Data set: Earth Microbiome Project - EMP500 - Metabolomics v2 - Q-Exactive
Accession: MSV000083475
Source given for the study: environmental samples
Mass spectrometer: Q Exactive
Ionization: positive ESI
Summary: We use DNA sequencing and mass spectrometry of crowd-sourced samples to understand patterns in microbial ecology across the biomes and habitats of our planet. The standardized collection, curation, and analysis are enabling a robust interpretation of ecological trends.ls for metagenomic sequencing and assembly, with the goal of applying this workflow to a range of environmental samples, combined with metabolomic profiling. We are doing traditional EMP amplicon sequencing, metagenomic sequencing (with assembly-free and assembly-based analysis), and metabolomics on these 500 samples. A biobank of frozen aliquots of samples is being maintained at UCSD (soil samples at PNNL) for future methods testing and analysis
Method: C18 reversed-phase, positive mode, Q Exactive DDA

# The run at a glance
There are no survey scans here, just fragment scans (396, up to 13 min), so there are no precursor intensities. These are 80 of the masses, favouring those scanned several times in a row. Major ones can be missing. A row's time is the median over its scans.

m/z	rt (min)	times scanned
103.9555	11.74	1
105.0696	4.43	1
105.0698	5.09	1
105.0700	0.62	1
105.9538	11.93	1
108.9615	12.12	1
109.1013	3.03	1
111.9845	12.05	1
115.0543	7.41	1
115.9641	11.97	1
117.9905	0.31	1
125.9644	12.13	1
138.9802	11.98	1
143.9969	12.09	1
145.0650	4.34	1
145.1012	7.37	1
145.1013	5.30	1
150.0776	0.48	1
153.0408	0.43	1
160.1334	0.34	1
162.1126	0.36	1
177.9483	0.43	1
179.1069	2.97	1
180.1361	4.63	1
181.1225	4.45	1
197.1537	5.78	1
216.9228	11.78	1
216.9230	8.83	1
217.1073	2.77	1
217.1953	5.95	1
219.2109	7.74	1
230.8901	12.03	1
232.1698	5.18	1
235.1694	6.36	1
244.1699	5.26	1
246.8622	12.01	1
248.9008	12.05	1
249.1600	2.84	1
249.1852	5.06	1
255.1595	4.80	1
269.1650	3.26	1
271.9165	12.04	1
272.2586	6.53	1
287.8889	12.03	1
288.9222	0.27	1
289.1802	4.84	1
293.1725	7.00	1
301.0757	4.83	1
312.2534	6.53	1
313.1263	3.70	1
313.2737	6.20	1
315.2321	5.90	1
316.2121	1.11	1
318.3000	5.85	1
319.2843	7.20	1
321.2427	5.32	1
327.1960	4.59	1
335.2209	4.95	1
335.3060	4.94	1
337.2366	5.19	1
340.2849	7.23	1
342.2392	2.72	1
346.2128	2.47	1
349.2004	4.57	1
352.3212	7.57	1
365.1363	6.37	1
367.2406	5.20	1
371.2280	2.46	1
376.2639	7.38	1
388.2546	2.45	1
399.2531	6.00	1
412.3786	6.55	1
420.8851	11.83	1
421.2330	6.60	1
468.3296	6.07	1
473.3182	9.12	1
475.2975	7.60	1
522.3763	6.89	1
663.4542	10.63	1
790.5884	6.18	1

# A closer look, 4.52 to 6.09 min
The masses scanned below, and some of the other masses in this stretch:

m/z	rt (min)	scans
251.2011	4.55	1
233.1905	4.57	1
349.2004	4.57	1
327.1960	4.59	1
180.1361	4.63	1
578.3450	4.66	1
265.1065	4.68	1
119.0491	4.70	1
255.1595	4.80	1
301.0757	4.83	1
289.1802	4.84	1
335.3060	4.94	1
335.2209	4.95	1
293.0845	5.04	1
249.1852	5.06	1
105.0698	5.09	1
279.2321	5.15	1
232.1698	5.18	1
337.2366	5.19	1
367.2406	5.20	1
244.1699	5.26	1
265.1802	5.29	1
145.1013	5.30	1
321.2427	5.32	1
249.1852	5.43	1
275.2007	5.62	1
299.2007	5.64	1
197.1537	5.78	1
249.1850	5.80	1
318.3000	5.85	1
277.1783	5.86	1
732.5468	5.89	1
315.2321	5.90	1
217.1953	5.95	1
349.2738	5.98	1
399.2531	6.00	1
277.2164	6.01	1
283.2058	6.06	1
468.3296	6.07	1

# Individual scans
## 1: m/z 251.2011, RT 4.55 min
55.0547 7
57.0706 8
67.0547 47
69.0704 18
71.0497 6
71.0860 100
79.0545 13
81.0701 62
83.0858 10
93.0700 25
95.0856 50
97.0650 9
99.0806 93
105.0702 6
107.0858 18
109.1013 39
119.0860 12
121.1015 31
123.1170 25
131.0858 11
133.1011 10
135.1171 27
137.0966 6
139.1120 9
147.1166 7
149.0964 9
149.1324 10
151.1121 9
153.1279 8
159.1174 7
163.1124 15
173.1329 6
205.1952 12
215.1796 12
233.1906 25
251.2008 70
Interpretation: The ion is C16H27O2+.
Peaks:
- 55.0547 = C4H7+
- 57.0706 = C4H9+
- 67.0547 = C5H7+
- 69.0704 = C5H9+
- 71.0497 = C4H7O+
- 71.0860 = C5H11+
- 79.0545 = C6H7+
- 81.0701 = C6H9+
- 83.0858 = C6H11+
- 93.0700 = C7H9+
- 95.0856 = C7H11+
- 97.0650 = C6H9O+
- 99.0806 = C6H11O+
- 105.0702 = C8H9+
- 107.0858 = C8H11+
- 109.1013 = C8H13+
- 119.0860 = C9H11+
- 121.1015 = C9H13+
- 123.1170 = C9H15+
- 131.0858 = C10H11+
- 133.1011 = C10H13+
- 135.1171 = C10H15+
- 137.0966 = C9H13O+
- 139.1120 = C9H15O+
- 147.1166 = C11H15+
- 149.0964 = C10H13O+
- 149.1324 = C11H17+
- 151.1121 = C10H15O+
- 153.1279 = C10H17O+ loss of C6H10O
- 163.1124 = C11H15O+ loss of C5H12O
- 173.1329 = C13H17+
- 205.1952 = C15H25+ loss of CH2O2
- 215.1796 = C16H23+ loss of 2 H2O
- 233.1906 = C16H25O+ loss of H2O
- 251.2008 = precursor

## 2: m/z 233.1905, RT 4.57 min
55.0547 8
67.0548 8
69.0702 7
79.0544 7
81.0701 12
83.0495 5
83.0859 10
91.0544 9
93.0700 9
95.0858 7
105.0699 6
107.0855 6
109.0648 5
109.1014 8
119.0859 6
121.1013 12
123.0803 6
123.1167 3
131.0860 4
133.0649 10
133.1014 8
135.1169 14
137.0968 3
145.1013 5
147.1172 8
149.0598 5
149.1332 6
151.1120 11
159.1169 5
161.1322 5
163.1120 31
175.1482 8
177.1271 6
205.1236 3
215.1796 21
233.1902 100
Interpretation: The ion is C16H25O+.
Peaks:
- 55.0547 = C4H7+
- 67.0548 = C5H7+
- 69.0702 = C5H9+
- 79.0544 = C6H7+
- 81.0701 = C6H9+
- 83.0495 = C5H7O+
- 83.0859 = C6H11+
- 91.0544 = C7H7+
- 93.0700 = C7H9+
- 95.0858 = C7H11+
- 105.0699 = C8H9+
- 107.0855 = C8H11+
- 109.0648 = C7H9O+
- 109.1014 = C8H13+
- 119.0859 = C9H11+
- 121.1013 = C9H13+
- 123.0803 = C8H11O+
- 123.1167 = C9H15+
- 131.0860 = C10H11+
- 133.0649 = C9H9O+
- 133.1014 = C10H13+
- 135.1169 = C10H15+ loss of C6H10O
- 137.0968 = C9H13O+ loss of C7H12
- 145.1013 = C11H13+ loss of C5H12O
- 147.1172 = C11H15+ loss of C5H10O
- 149.1332 = C11H17+ loss of C5H8O
- 151.1120 = C10H15O+ loss of C6H10
- 159.1169 = C12H15+ loss of C4H10O
- 161.1322 = C12H17+ loss of C4H8O
- 163.1120 = C11H15O+ loss of C5H10
- 175.1482 = C13H19+ loss of C3H6O
- 177.1271 = C12H17O+ loss of C4H8
- 215.1796 = C16H23+ loss of H2O
- 233.1902 = precursor

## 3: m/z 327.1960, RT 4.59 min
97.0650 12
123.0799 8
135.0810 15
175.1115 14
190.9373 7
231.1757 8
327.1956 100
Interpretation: The ion is C21H27O3+.
Ranked candidates:
- CC12CCC3C(CCC4=CC(=O)CCC43C)C1=CCC2C(=O)C=O as [M+H]+: 11%
- CC12CC(O)C3C(CCC4=CC(=O)CCC43C)C1CCC2=C(O)C=O as [M+H-H2O]+: 4%
- not listed: 85%
Peaks:
- 97.0650 = C6H9O+
- 123.0799 = C8H11O+
- 135.0810 = C9H11O+
- 175.1115 = C12H15O+
- 327.1956 = precursor

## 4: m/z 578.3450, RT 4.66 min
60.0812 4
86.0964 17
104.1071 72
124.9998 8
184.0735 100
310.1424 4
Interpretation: Likely the lipid PC 20:2;O (C28H52NO9P, [M+H]+).
Peaks:
- 60.0812 = C3H10N+
- 86.0964 = C5H12N+
- 104.1071 = C5H14NO+
- 124.9998 = C2H6O4P+
- 184.0735 = C5H15NO4P+
- 310.1424 = C12H25NO6P+

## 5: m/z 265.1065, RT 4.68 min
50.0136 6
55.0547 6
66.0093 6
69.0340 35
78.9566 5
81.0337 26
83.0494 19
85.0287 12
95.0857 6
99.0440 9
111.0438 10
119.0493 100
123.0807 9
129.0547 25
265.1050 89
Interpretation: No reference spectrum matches. No formula scored well. Losses from the precursor: C6H10O4 to 119.0493. By mass alone: 129.0547 C6H9O3+, 123.0807 C8H11O+, 111.0438 C6H7O2+, 99.0440 C5H7O2+, 95.0857 C7H11+, 85.0287 C4H5O2+, 83.0494 C5H7O+, 81.0337 C5H5O+, 69.0340 C4H5O+, 55.0547 C4H7+.

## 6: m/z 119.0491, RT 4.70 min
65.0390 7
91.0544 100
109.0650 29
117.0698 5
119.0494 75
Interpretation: The ion is C8H7O+.
Peaks:
- 65.0390 = C5H5+ loss of C3H2O
- 91.0544 = C7H7+ loss of CO
- 119.0494 = precursor

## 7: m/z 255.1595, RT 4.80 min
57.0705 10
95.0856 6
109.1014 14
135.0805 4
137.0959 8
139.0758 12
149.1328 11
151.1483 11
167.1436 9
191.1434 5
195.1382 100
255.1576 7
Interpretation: Likely formula C14H22O4 ([M+H]+, ion C14H23O4+).
Peaks:
- 57.0705 = C4H9+
- 95.0856 = C7H11+
- 109.1014 = C8H13+
- 135.0805 = C9H11O+
- 137.0959 = C9H13O+
- 139.0758 = C8H11O2+
- 149.1328 = C11H17+
- 151.1483 = C11H19+
- 167.1436 = C11H19O+ loss of C3H4O3
- 191.1434 = C13H19O+ loss of CH2O2 + H2O
- 195.1382 = C12H19O2+ loss of C2H4O2
- 255.1576 = precursor

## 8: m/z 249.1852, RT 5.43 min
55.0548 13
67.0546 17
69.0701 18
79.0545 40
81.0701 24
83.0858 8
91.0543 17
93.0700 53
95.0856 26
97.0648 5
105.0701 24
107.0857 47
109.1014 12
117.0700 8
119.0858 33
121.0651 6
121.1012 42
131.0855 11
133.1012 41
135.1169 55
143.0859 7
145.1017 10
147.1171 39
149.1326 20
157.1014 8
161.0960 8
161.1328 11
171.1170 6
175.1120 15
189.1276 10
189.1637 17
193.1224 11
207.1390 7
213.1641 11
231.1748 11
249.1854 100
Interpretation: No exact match. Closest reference: FA 18:3;O ([M+H-H2O]+ 277.2162), shifted by -28.0313 (-C2H4). Ion formula C16H25O2+. Treat the relationship as a lead only.
Peaks:
- 55.0548 = C4H7+
- 67.0546 = C5H7+
- 69.0701 = C5H9+
- 79.0545 = C6H7+
- 81.0701 = C6H9+
- 83.0858 = C6H11+
- 91.0543 = C7H7+
- 93.0700 = C7H9+
- 95.0856 = C7H11+
- 97.0648 = C6H9O+
- 105.0701 = C8H9+
- 107.0857 = C8H11+
- 109.1014 = C8H13+
- 117.0700 = C9H9+
- 119.0858 = C9H11+
- 121.0651 = C8H9O+
- 121.1012 = C9H13+
- 131.0855 = C10H11+
- 133.1012 = C10H13+
- 135.1169 = C10H15+
- 145.1017 = C11H13+
- 147.1171 = C11H15+
- 149.1326 = C11H17+
- 161.0960 = C11H13O+ loss of C5H12O
- 161.1328 = C12H17+ loss of C4H8O2
- 171.1170 = C13H15+
- 175.1120 = C12H15O+ loss of C4H10O
- 193.1224 = C12H17O2+ loss of C4H8
- 207.1390 = C13H19O2+ loss of C3H6
- 249.1854 = precursor

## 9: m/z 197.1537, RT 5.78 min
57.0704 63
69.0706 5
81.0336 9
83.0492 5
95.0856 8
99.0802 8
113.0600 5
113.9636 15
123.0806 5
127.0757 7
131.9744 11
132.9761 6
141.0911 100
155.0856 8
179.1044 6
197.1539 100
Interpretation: Likely formula C12H20O2 ([M+H]+, ion C12H21O2+).
Ranked candidates for C12H20O2 [M+H]+:
- 2-tert-butyl-5,5-dimethylcyclohexane-1,3-dione, CC1(C)CC(=O)C(C(C)(C)C)C(=O)C1: 44%
- 5,5-dimethyl-3-(2-methylpropoxy)cyclohex-2-en-1-one, CC(C)COC1=CC(=O)CC(C)(C)C1: 6%
- not listed: 50%
Peaks:
- 57.0704 = C4H9+
- 69.0706 = C5H9+
- 81.0336 = C5H5O+
- 83.0492 = C5H7O+
- 95.0856 = C7H11+
- 99.0802 = C6H11O+ loss of C6H10O
- 113.0600 = C6H9O2+ loss of C6H12
- 123.0806 = C8H11O+ loss of C4H10O
- 127.0757 = C7H11O2+ loss of C5H10
- 141.0911 = C8H13O2+ loss of C4H8
- 197.1539 = precursor

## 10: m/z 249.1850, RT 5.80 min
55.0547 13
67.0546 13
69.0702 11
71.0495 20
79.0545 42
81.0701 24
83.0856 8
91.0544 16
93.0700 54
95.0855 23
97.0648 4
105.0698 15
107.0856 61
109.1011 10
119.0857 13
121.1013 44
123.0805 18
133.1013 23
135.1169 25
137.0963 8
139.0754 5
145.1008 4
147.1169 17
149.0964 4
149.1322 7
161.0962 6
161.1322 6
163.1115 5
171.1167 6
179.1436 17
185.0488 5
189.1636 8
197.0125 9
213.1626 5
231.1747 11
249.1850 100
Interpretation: The ion is C16H25O2+.
Peaks:
- 55.0547 = C4H7+
- 67.0546 = C5H7+
- 69.0702 = C5H9+
- 71.0495 = C4H7O+
- 79.0545 = C6H7+
- 81.0701 = C6H9+
- 83.0856 = C6H11+
- 91.0544 = C7H7+
- 93.0700 = C7H9+
- 95.0855 = C7H11+
- 97.0648 = C6H9O+
- 105.0698 = C8H9+
- 107.0856 = C8H11+
- 109.1011 = C8H13+
- 119.0857 = C9H11+
- 121.1013 = C9H13+
- 123.0805 = C8H11O+
- 133.1013 = C10H13+
- 135.1169 = C10H15+
- 137.0963 = C9H13O+
- 139.0754 = C8H11O2+
- 145.1008 = C11H13+
- 147.1169 = C11H15+
- 149.0964 = C10H13O+
- 149.1322 = C11H17+
- 161.0962 = C11H13O+ loss of C5H12O
- 161.1322 = C12H17+ loss of C4H8O2
- 163.1115 = C11H15O+ loss of C5H10O
- 171.1167 = C13H15+
- 179.1436 = C12H19O+ loss of C4H6O
- 189.1636 = C14H21+ loss of C2H4O2
- 231.1747 = C16H23O+ loss of H2O
- 249.1850 = precursor

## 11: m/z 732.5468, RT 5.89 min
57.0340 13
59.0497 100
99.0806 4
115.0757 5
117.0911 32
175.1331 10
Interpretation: [M+NH4]+ of C36H74O13: PPG (12), CC(O)COC(C)COC(C)COC(C)COC(C)COC(C)COC(C)COC(C)COC(C)COC(C)COC(C)COC(C)CO.
Ranked candidates for C36H74O13 [M+NH4]+:
- PPG (12), CC(O)COC(C)COC(C)COC(C)COC(C)COC(C)COC(C)COC(C)COC(C)COC(C)COC(C)COC(C)CO: 95%
- not listed: 5%
Peaks:
- 57.0340 = C3H5O+
- 59.0497 = C3H7O+
- 99.0806 = C6H11O+
- 115.0757 = C6H11O2+
- 117.0911 = C6H13O2+
- 175.1331 = C9H19O3+

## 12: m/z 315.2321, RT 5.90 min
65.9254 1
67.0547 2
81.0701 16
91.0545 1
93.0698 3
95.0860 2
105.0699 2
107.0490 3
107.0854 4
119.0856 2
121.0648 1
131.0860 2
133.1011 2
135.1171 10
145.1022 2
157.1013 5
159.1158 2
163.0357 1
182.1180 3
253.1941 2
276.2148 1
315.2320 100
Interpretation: The ion is C21H31O2+. Likely class: Steroids and steroid derivatives.
Ranked candidates for C21H30O2 [M+H]+:
- CC(=O)C1(O)CCC2C3CC=C4C=CCCC4(C)C3CCC21C: 18%
- C=CC1CCC2C3C(=O)C=C4CC(O)CCC4(C)C3CCC12C (in silico): 6%
- 17-alpha-Pregn-5-en-20-yne-3-beta,17-beta-diol, C#CC1(O)CCC2C3CC=C4CC(O)CCC4(C)C3CCC21C: 4%
- not listed: 72%
Peaks:
- 67.0547 = C5H7+
- 81.0701 = C6H9+
- 91.0545 = C7H7+
- 93.0698 = C7H9+
- 95.0860 = C7H11+
- 105.0699 = C8H9+
- 107.0490 = C7H7O+
- 107.0854 = C8H11+
- 119.0856 = C9H11+
- 121.0648 = C8H9O+
- 131.0860 = C10H11+
- 133.1011 = C10H13+
- 135.1171 = C10H15+
- 145.1022 = C11H13+
- 157.1013 = C12H13+
- 315.2320 = precursor

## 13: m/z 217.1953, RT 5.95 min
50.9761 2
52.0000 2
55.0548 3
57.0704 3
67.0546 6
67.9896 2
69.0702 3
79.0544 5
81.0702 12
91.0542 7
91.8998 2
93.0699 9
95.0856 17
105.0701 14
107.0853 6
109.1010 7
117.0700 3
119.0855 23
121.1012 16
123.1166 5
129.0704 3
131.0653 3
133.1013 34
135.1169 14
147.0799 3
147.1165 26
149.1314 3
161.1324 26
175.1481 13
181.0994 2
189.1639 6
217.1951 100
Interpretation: The ion is C16H25+.
Peaks:
- 55.0548 = C4H7+
- 57.0704 = C4H9+
- 67.0546 = C5H7+
- 69.0702 = C5H9+
- 79.0544 = C6H7+
- 81.0702 = C6H9+
- 91.0542 = C7H7+
- 93.0699 = C7H9+
- 95.0856 = C7H11+
- 105.0701 = C8H9+
- 107.0853 = C8H11+
- 109.1010 = C8H13+
- 117.0700 = C9H9+
- 119.0855 = C9H11+ loss of C7H14
- 121.1012 = C9H13+ loss of C7H12
- 123.1166 = C9H15+ loss of C7H10
- 133.1013 = C10H13+ loss of C6H12
- 135.1169 = C10H15+ loss of C6H10
- 147.1165 = C11H15+ loss of C5H10
- 161.1324 = C12H17+ loss of C4H8
- 175.1481 = C13H19+ loss of C3H6
- 189.1639 = C14H21+ loss of C2H4
- 217.1951 = precursor

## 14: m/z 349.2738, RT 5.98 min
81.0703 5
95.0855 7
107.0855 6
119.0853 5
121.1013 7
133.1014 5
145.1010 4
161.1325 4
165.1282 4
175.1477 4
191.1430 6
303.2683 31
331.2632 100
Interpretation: The ion is C22H37O3+.
Ranked candidates for C22H36O3 [M+H]+:
- CC=Cc1oc(CCCCCCCCCCCCC(=O)O)c(C)c1C (in silico): 6%
- CCCC=Cc1oc(CCCCCCCCCCC(=O)O)c(C)c1C: 6%
- not listed: 88%
Peaks:
- 81.0703 = C6H9+
- 95.0855 = C7H11+
- 107.0855 = C8H11+
- 119.0853 = C9H11+
- 121.1013 = C9H13+
- 133.1014 = C10H13+
- 145.1010 = C11H13+
- 161.1325 = C12H17+
- 165.1282 = C11H17O+
- 175.1477 = C13H19+
- 191.1430 = C13H19O+
- 303.2683 = C21H35O+ loss of CH2O2
- 331.2632 = C22H35O2+ loss of H2O

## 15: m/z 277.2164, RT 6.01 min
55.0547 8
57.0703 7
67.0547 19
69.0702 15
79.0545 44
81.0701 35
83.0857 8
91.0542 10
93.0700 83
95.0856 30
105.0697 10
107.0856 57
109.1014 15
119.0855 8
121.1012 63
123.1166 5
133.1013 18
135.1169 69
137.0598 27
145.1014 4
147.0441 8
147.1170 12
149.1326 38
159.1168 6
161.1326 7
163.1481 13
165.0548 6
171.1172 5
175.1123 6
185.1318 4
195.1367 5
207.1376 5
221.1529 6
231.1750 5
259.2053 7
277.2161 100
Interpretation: The ion is C18H29O2+.
Peaks:
- 55.0547 = C4H7+
- 57.0703 = C4H9+
- 67.0547 = C5H7+
- 69.0702 = C5H9+
- 79.0545 = C6H7+
- 81.0701 = C6H9+
- 83.0857 = C6H11+
- 91.0542 = C7H7+
- 93.0700 = C7H9+
- 95.0856 = C7H11+
- 105.0697 = C8H9+
- 107.0856 = C8H11+
- 109.1014 = C8H13+
- 119.0855 = C9H11+
- 121.1012 = C9H13+
- 123.1166 = C9H15+
- 133.1013 = C10H13+
- 135.1169 = C10H15+
- 137.0598 = C8H9O2+
- 145.1014 = C11H13+
- 147.1170 = C11H15+
- 149.1326 = C11H17+
- 159.1168 = C12H15+
- 161.1326 = C12H17+
- 163.1481 = C12H19+
- 175.1123 = C12H15O+
- 207.1376 = C13H19O2+ loss of C5H10
- 221.1529 = C14H21O2+ loss of C4H8
- 231.1750 = C16H23O+ loss of C2H6O
- 259.2053 = C18H27O+ loss of H2O
- 277.2161 = precursor

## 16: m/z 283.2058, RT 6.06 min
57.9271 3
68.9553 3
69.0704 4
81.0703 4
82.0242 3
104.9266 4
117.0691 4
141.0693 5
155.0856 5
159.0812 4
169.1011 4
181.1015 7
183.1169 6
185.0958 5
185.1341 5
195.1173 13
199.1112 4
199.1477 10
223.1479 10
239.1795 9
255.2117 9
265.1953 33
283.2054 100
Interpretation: The ion is C20H27O+. Likely class: Fatty Acyls.
Peaks:
- 69.0704 = C5H9+
- 81.0703 = C6H9+
- 117.0691 = C9H9+
- 141.0693 = C11H9+
- 155.0856 = C12H11+
- 159.0812 = C11H11O+
- 169.1011 = C13H13+
- 181.1015 = C14H13+
- 183.1169 = C14H15+
- 185.0958 = C13H13O+ loss of C7H14
- 195.1173 = C15H15+ loss of C5H12O
- 199.1112 = C14H15O+ loss of C6H12
- 199.1477 = C15H19+ loss of C5H8O
- 223.1479 = C17H19+ loss of C3H8O
- 239.1795 = C18H23+ loss of C2H4O
- 255.2117 = C19H27+ loss of CO
- 265.1953 = C20H25+ loss of H2O
- 283.2054 = precursor

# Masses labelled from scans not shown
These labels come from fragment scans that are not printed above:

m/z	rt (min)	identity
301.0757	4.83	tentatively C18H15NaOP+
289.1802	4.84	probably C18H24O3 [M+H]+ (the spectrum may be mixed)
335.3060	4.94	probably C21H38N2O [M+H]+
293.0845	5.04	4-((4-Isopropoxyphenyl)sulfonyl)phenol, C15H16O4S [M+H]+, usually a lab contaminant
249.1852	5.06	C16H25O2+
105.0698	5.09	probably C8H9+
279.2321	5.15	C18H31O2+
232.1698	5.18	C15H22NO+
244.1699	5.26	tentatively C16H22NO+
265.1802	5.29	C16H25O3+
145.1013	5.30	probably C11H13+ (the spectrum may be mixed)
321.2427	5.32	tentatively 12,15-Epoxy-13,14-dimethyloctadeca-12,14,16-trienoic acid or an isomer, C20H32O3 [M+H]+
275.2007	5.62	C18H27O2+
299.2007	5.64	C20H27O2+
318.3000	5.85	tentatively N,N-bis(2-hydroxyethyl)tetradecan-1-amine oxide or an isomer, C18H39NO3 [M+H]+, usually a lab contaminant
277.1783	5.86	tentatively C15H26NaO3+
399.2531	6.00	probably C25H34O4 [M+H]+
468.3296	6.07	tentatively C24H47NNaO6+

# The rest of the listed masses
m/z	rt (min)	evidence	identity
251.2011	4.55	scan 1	C16H27O2+
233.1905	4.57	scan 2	C16H25O+
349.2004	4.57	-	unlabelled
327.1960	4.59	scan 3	C21H27O3+
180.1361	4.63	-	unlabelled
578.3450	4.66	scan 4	likely PC 20:2;O, C28H52NO9P [M+H]+
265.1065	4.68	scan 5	unlabelled
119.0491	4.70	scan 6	C8H7O+
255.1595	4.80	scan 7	probably C14H22O4 [M+H]+
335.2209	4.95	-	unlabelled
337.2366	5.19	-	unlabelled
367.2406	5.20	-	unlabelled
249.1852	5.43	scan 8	C16H25O2+
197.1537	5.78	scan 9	probably C12H20O2 [M+H]+
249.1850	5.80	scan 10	C16H25O2+
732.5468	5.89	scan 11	PPG (12), C36H74O13 [M+NH4]+, usually a lab contaminant
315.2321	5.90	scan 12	C21H31O2+
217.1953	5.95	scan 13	C16H25+
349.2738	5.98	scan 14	C22H37O3+
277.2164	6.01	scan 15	C18H29O2+
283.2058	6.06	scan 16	C20H27O+